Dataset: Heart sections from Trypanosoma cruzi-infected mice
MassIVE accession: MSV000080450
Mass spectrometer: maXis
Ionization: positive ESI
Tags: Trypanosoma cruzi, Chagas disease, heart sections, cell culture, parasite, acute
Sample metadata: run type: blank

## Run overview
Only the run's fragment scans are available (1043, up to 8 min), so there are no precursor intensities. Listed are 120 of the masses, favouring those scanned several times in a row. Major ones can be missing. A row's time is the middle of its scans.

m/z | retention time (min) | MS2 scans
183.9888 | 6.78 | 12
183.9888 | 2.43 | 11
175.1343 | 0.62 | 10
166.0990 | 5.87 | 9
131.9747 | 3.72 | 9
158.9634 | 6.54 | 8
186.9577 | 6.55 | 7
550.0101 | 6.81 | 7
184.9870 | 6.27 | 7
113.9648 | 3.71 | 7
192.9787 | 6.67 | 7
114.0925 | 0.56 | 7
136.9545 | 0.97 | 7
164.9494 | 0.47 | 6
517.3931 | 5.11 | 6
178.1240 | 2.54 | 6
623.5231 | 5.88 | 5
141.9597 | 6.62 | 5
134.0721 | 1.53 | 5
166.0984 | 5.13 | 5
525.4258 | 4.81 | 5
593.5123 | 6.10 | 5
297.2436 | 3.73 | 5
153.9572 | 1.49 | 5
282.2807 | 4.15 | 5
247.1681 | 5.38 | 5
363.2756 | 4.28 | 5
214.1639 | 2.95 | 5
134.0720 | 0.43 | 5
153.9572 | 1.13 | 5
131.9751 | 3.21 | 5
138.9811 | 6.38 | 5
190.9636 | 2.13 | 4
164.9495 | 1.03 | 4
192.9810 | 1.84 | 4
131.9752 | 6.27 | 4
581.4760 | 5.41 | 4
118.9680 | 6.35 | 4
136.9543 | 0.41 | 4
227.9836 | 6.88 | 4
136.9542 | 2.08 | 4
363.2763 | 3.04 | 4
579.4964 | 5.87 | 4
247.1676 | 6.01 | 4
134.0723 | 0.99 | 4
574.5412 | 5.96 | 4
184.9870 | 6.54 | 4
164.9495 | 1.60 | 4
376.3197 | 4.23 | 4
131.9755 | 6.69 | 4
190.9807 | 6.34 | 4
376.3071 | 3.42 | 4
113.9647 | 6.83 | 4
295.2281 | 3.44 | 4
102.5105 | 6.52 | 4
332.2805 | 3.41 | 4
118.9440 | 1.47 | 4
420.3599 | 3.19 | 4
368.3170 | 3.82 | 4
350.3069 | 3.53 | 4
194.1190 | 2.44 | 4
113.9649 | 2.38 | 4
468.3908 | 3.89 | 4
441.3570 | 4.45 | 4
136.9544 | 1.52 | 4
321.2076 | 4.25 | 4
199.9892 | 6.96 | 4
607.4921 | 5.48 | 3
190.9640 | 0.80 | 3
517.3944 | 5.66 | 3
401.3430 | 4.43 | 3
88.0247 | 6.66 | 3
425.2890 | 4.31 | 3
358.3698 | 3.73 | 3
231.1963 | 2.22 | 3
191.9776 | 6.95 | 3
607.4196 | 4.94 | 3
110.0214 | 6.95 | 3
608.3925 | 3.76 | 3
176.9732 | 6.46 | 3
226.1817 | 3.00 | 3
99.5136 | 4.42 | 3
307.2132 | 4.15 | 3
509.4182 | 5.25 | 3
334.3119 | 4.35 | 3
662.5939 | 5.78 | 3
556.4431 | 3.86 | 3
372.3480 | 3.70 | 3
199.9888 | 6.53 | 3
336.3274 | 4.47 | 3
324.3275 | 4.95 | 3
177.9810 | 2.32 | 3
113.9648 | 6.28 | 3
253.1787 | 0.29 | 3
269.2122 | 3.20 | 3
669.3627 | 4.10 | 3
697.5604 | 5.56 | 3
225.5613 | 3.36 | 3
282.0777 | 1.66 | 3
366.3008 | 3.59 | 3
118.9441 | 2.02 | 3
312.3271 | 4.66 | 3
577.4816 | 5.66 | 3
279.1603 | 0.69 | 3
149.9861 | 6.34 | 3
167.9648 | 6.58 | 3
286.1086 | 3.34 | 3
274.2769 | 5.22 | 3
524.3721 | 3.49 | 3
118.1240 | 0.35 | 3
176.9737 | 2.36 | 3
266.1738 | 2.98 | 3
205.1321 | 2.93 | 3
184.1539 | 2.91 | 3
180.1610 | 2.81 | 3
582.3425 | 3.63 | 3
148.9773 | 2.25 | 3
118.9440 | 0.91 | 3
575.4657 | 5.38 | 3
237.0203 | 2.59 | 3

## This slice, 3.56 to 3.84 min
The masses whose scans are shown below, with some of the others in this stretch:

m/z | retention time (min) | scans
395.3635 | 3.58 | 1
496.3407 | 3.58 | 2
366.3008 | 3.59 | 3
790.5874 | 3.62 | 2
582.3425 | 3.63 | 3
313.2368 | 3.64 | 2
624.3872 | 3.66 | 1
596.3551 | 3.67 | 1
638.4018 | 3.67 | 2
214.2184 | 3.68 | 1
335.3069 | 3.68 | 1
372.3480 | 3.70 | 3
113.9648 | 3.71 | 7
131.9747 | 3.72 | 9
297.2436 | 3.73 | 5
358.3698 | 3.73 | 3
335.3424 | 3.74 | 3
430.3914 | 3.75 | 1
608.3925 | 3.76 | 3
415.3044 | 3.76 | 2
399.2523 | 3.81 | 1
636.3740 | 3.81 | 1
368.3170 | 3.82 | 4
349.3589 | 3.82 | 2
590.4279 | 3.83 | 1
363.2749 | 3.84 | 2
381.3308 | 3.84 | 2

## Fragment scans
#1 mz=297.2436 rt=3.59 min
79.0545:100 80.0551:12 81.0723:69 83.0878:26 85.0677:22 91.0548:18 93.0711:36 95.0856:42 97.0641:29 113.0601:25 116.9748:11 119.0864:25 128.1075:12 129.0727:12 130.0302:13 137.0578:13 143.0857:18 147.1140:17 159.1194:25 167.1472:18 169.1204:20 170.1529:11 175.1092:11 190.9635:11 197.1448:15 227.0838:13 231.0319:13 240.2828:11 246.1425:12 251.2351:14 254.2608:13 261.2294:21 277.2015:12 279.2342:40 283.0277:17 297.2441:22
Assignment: Best ion formula, uncertain: C18H33O3+. Some main peaks are unassigned, so the spectrum may be mixed.

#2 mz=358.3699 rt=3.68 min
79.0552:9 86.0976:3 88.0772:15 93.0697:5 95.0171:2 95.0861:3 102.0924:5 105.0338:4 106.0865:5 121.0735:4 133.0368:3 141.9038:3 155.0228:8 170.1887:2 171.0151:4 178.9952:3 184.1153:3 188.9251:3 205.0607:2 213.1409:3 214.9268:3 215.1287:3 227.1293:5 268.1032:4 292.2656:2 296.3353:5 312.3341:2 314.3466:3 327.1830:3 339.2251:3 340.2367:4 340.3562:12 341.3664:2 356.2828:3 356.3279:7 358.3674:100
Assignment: Best ion formula, uncertain: C22H48NO2+. This scan alone may not settle the call.

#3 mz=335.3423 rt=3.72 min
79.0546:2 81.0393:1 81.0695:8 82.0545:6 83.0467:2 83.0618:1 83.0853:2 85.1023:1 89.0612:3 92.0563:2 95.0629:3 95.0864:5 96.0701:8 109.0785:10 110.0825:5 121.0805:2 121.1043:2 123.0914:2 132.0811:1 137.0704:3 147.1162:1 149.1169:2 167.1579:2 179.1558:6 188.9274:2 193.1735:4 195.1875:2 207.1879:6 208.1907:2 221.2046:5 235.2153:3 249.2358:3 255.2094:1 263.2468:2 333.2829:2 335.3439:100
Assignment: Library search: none. No confident formula. Low-mass fragments fit 132.0811 C9H10N+, 95.0864 C7H11+, 89.0612 C4H9O2+, 85.1023 C6H13+, 83.0853 C6H11+, 83.0618 C4H7N2+, 79.0546 C6H7+.

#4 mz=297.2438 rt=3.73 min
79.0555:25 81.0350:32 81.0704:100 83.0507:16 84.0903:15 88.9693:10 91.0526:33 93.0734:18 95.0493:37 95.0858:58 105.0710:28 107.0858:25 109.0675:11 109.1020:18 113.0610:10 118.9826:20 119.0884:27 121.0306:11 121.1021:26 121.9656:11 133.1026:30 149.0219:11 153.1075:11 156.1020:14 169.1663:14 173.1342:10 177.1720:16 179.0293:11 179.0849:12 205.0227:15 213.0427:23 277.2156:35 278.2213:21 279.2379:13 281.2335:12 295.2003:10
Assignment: Ion C18H33O3+, likely [M+H]+ of C18H32O3; structure open. Estimated probability 0.73.
Peaks: 133.1026 C10H13+; 121.1021 C9H13+; 113.0610 C6H9O2+; 109.1020 C8H13+; 107.0858 C8H11+; 105.0710 C8H9+; 95.0858 C7H11+; 95.0493 C6H7O+; 83.0507 C5H7O+; 81.0704 C6H9+; 81.0350 C5H5O+; 79.0555 C6H7+

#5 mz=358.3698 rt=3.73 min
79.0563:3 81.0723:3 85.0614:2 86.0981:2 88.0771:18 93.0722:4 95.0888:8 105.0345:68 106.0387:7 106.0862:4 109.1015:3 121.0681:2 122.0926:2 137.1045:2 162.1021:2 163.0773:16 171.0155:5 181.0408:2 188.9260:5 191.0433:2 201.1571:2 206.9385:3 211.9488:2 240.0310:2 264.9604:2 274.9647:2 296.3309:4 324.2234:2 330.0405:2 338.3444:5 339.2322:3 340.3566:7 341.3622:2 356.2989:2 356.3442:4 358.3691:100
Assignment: Best ion formula, uncertain: C22H48NO2+. This scan alone may not settle the call.

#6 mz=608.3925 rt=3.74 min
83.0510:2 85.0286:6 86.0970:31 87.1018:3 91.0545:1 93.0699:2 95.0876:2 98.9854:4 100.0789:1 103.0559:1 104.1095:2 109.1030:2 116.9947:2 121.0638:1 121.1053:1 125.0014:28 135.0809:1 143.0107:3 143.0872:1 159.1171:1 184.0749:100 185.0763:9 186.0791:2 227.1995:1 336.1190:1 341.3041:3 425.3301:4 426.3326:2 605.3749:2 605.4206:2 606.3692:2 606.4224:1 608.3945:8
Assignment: Tentatively the lipid PC 22:1;O (C30H58NO9P, [M+H]+). Estimated probability 0.77.
Peaks: 608.3945 C30H59NO9P+ (precursor); 125.0014 C2H6O4P+; 86.0970 C5H12N+; 85.0286 C4H5O2+

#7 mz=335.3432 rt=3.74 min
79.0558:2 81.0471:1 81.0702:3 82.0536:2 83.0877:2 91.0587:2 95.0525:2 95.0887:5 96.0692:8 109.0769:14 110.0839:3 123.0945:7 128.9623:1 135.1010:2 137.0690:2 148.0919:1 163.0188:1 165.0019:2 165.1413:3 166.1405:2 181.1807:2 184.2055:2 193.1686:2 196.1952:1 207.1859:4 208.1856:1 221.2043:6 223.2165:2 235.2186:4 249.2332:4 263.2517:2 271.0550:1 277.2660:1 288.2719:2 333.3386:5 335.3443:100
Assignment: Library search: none. No confident formula. Low-mass fragments fit 135.1010 C6H15O3+, 109.0769 C6H9N2+, 81.0702 C6H9+, 79.0558 C6H7+.

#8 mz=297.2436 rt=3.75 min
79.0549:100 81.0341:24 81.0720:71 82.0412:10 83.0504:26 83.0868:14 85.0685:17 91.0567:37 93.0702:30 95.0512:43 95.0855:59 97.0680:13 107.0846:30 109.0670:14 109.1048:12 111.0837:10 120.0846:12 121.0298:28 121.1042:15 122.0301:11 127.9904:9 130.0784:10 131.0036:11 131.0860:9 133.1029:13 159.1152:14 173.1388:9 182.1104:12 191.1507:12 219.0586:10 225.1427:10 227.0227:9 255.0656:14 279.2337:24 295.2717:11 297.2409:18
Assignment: Composition C18H33O3+; not identified further.

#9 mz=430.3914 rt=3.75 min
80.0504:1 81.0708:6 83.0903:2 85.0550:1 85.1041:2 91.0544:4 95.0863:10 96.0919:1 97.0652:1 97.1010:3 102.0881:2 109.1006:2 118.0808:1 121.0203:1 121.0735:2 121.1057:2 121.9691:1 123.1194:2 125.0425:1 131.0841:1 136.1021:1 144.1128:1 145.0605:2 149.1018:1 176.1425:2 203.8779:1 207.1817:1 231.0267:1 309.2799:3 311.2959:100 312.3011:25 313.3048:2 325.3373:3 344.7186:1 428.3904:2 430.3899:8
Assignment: [M]+ of C25H52NO4; a weak lead is bis(2-hydroxyethyl)-methyl-(2-octadecanoyloxyethyl)azanium, CCCCCCCCCCCCCCCCCC(=O)OCC[N+](C)(CCO)CCO or something close to it. Estimated probability 0.58.
Peaks: 430.3899 C25H52NO4+ (precursor); 311.2959 C20H39O2+; 95.0863 C7H11+; 81.0708 C6H9+

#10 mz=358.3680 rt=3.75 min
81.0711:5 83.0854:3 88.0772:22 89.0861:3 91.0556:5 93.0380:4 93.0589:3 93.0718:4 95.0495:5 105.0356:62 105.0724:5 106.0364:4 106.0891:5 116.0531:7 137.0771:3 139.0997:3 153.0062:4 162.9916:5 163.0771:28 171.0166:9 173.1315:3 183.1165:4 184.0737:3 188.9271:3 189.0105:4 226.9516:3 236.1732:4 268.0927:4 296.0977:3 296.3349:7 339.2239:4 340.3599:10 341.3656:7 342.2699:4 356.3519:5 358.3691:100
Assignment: Best ion formula, uncertain: C22H48NO2+.

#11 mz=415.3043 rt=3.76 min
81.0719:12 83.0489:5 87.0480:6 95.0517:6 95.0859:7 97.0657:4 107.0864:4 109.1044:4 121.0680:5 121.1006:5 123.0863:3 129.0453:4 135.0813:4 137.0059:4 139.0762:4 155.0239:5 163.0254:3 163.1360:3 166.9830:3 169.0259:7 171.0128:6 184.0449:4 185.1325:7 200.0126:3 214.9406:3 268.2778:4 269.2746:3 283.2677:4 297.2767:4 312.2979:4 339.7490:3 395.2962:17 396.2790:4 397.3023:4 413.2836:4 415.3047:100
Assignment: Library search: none. No confident formula. Losses from the precursor: HF to 395.2962. Low-mass fragments fit 107.0864 C8H11+, 95.0859 C7H11+.

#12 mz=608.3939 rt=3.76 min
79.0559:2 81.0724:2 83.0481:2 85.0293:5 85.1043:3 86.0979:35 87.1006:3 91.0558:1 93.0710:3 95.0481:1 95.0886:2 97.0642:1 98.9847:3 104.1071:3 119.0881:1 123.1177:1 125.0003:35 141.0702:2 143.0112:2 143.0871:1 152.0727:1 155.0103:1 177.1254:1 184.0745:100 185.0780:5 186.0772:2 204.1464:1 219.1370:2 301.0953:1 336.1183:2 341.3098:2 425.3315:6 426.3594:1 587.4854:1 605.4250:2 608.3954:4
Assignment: Tentatively the lipid PC 22:1;O (C30H58NO9P, [M+H]+). Estimated probability 0.77.
Peaks: 608.3954 C30H59NO9P+ (precursor); 125.0003 C2H6O4P+; 86.0979 C5H12N+; 85.0293 C4H5O2+

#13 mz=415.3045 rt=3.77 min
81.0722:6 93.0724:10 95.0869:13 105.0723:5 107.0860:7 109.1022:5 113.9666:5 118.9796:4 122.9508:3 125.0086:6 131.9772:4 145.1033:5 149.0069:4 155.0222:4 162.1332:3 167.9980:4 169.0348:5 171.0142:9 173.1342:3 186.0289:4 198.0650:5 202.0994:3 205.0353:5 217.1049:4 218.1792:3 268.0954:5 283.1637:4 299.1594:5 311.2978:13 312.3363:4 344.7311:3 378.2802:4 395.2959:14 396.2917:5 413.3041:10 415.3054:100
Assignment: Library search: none. No confident formula. Losses from the precursor: HF to 395.2959. Low-mass fragments fit 109.1022 C8H13+, 107.0860 C8H11+, 95.0869 C7H11+.

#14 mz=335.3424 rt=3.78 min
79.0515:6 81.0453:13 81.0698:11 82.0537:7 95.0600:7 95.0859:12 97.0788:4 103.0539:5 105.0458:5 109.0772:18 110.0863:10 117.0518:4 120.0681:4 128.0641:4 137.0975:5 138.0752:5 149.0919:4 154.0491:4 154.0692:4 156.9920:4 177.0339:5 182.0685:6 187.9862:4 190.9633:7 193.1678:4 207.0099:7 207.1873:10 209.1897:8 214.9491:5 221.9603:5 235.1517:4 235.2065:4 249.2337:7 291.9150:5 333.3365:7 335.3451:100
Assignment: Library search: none. Formula candidates: C22H43N2+ 0.30. Low-mass fragments fit 109.0772 C6H9N2+, 95.0859 C7H11+, 81.0453 C4H5N2+.

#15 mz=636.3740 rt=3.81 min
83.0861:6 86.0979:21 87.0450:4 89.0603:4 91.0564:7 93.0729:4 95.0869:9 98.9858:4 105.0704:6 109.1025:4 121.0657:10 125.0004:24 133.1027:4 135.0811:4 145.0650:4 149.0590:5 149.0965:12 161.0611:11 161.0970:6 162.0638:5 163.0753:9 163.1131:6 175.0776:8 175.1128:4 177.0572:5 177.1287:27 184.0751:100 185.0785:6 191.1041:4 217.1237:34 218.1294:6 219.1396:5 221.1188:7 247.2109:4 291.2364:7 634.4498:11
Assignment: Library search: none. No confident formula. Low-mass fragments fit 105.0704 C8H9+, 95.0869 C7H11+, 86.0979 C5H12N+, 83.0861 C6H11+.

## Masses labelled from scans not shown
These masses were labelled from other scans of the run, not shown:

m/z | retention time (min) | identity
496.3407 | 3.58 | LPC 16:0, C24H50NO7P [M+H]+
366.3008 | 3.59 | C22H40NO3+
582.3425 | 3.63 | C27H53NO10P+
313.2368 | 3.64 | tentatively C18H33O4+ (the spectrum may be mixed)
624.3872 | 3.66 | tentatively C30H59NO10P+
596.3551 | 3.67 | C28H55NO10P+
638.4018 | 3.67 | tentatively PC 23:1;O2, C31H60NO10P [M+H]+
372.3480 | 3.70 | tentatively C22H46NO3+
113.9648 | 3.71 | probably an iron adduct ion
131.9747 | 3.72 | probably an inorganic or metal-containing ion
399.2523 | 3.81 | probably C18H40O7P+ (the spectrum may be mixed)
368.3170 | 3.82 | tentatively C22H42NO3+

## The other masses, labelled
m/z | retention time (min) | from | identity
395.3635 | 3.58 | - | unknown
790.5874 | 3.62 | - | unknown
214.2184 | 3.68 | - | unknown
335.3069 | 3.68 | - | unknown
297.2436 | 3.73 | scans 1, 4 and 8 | probably C18H32O3 [M+H]+
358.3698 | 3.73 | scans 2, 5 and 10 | tentatively C22H48NO2+
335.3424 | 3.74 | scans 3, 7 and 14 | unknown
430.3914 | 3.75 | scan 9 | tentatively bis(2-hydroxyethyl)-methyl-(2-octadecanoyloxyethyl)azanium or an isomer, C25H52NO4 [M]+, usually a lab contaminant
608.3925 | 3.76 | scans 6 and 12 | tentatively PC 22:1;O, C30H58NO9P [M+H]+
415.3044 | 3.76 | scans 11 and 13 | unknown
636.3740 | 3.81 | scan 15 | unknown
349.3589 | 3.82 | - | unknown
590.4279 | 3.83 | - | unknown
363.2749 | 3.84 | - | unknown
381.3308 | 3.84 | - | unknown